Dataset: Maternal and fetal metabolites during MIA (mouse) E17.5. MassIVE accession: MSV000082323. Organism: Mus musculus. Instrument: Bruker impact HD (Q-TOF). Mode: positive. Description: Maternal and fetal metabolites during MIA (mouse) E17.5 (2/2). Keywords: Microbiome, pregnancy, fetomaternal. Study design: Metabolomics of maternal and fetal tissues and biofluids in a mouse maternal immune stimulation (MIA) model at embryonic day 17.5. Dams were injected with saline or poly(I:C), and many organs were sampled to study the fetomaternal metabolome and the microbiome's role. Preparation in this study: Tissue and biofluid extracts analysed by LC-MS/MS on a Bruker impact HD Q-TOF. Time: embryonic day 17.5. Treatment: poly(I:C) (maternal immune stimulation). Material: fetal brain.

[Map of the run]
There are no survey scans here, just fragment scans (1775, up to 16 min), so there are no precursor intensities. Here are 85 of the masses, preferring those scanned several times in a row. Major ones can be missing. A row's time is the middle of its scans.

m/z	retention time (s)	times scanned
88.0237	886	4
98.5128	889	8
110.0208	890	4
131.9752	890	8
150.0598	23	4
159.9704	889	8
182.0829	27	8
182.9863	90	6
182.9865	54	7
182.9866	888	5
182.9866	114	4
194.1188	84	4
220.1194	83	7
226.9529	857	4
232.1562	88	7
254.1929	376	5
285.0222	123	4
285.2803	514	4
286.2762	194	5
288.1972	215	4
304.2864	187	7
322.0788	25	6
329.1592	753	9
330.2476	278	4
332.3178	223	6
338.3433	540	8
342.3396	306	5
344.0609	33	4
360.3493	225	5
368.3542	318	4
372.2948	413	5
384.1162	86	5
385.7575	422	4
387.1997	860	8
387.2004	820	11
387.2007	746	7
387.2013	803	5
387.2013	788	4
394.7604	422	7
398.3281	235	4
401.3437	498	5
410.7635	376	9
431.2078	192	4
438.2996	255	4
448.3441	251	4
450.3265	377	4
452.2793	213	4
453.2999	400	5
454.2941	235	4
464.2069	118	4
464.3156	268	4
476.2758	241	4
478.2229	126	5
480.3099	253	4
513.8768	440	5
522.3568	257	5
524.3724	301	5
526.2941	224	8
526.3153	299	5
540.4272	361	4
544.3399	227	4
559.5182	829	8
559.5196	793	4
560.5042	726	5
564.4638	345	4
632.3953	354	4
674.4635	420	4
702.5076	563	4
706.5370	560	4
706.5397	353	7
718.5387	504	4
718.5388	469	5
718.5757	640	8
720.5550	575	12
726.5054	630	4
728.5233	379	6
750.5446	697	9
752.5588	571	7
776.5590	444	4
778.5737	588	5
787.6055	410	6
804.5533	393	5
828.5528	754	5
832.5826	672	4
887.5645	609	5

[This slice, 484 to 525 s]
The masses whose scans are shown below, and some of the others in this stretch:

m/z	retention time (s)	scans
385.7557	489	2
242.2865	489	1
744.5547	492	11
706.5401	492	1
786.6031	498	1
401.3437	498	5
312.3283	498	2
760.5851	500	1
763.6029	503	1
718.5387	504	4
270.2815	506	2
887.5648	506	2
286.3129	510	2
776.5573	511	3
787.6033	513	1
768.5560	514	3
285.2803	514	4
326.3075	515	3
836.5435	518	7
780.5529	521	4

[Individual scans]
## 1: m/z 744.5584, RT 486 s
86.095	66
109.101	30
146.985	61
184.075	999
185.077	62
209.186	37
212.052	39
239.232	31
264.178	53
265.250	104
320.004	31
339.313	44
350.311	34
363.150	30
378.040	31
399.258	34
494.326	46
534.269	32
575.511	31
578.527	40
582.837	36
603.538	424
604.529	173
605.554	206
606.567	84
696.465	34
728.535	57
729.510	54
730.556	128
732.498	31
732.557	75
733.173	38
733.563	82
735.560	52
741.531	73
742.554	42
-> Composition C41H79NO8P+; not identified further. Confidence 1.00. Likely class: Glycerophospholipids.

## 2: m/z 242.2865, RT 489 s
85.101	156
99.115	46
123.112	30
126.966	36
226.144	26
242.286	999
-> Composition C16H36N+; not identified further. Confidence 0.92. Likely class: Organonitrogen compounds.

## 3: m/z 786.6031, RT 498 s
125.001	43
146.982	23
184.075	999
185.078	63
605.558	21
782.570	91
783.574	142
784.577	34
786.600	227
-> Composition C44H85NO8P+; not identified further. Confidence 1.00. Likely class: Glycerophospholipids.

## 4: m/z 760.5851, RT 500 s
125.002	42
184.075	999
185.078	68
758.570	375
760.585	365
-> Likely formula C42H82NO8P ([M+H]+, ion C42H83NO8P+). Confidence 0.81. Likely class: Glycerophospholipids. A better scan would help confirm this.

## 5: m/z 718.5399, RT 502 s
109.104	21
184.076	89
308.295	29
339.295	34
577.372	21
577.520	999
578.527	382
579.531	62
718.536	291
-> Composition C39H77NO8P+; not identified further. Confidence 1.00. Likely class: Glycerophospholipids.

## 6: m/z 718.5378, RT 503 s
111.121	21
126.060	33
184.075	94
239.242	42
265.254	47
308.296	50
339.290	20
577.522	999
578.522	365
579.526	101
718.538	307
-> Composition C39H77NO8P+; not identified further. Confidence 1.00. Likely class: Glycerophospholipids.

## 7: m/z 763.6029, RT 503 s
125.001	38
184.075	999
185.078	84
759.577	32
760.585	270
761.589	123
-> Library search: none. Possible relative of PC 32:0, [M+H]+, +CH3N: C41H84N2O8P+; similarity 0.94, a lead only. No confident formula.

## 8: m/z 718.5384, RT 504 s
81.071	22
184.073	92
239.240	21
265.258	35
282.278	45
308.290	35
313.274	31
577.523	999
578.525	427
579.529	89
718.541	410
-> Composition C39H77NO8P+; not identified further. Confidence 1.00. Likely class: Glycerophospholipids.

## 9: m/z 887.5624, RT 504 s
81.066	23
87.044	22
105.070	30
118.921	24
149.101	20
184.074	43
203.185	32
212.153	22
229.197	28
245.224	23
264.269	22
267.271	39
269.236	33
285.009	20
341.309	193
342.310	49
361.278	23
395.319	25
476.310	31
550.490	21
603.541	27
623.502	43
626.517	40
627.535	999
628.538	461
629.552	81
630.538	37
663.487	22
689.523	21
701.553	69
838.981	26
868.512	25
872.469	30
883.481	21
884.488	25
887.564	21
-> Likely formula C47H83O13P ([M+H]+, ion C47H84O13P+). Confidence 0.95. Likely class: Glycerophospholipids.

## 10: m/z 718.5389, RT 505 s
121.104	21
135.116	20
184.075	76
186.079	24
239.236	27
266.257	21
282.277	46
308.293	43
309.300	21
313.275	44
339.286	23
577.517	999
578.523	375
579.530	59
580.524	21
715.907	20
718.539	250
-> Composition C39H77NO8P+; not identified further. Confidence 1.00. Likely class: Glycerophospholipids.

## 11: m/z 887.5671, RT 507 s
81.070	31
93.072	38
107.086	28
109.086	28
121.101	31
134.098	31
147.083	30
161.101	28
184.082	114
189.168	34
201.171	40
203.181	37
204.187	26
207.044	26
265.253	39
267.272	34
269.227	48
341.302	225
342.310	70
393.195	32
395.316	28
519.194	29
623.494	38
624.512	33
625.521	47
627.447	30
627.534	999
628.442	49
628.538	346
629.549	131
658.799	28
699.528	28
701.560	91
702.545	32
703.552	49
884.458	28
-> Likely formula C47H83O13P ([M+H]+, ion C47H84O13P+). Confidence 0.93. Likely class: Glycerophospholipids.

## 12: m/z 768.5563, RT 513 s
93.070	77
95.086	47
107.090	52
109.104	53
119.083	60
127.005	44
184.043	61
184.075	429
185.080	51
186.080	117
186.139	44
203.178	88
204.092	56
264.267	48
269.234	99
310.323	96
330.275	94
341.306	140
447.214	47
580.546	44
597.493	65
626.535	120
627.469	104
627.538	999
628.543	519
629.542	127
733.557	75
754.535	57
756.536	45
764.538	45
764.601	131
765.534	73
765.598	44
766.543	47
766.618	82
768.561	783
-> Composition C43H79NO8P+; not identified further. Confidence 0.93. Likely class: Glycerophospholipids.

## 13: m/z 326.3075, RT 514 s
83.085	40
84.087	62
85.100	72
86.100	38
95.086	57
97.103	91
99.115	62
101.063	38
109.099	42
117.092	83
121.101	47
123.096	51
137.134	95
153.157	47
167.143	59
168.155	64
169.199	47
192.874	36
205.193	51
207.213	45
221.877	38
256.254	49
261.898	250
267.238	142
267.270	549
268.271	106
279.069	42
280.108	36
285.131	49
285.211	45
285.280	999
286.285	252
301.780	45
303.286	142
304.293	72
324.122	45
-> Composition C20H40NO2+; not identified further. Confidence 0.97.

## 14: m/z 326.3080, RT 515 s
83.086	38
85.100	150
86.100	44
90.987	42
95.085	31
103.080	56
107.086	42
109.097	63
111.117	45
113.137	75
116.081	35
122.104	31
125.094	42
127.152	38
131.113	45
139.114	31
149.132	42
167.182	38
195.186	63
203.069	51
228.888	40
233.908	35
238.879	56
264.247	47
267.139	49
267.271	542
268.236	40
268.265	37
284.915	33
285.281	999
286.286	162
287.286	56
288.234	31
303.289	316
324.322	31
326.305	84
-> Composition C20H40NO2+; not identified further. Confidence 0.95.

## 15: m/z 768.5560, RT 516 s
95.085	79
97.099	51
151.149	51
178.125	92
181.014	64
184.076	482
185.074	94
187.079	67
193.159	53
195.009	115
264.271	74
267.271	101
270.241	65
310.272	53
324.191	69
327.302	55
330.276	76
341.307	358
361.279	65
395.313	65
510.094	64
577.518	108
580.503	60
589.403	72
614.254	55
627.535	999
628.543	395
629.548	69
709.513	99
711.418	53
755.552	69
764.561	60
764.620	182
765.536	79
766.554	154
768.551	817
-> Composition C43H79NO8P+; not identified further. Confidence 0.96.

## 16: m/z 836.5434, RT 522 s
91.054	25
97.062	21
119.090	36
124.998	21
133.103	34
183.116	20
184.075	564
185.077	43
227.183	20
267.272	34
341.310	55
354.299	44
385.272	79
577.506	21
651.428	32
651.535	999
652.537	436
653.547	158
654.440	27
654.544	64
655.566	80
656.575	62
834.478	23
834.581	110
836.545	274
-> Level 3: PS 40:6 | C46H78NO10P | [M+H]+.

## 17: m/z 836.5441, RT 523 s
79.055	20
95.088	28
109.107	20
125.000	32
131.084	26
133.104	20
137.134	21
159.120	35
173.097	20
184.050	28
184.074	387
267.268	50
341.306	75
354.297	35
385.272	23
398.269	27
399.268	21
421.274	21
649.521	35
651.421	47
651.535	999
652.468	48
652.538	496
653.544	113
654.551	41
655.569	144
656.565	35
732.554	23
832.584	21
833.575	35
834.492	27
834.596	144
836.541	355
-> [M+H]+ of PS 40:6, C46H78NO10P (rule-based lipid annotation). Only the total of carbons and double bonds is known.

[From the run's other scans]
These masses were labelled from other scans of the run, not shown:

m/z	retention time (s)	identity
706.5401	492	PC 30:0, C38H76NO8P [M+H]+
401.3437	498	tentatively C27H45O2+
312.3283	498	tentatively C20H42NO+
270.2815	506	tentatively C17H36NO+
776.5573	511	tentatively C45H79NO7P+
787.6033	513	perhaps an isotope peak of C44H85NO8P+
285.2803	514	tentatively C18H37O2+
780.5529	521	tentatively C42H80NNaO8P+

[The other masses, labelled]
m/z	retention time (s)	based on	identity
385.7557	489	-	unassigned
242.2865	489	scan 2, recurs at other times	C16H36N+ (perhaps background, or a peak's tail)
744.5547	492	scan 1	C41H79NO8P+
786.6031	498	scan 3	C44H85NO8P+
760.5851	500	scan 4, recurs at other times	probably C42H82NO8P [M+H]+ (perhaps background, or a peak's tail)
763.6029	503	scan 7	unassigned
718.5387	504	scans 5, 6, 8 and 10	C39H77NO8P+
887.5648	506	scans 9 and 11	probably C47H83O13P [M+H]+
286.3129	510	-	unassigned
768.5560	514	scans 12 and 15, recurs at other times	C43H79NO8P+ (perhaps background, or a peak's tail)
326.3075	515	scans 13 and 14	C20H40NO2+
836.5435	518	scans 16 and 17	PS 40:6, C46H78NO10P [M+H]+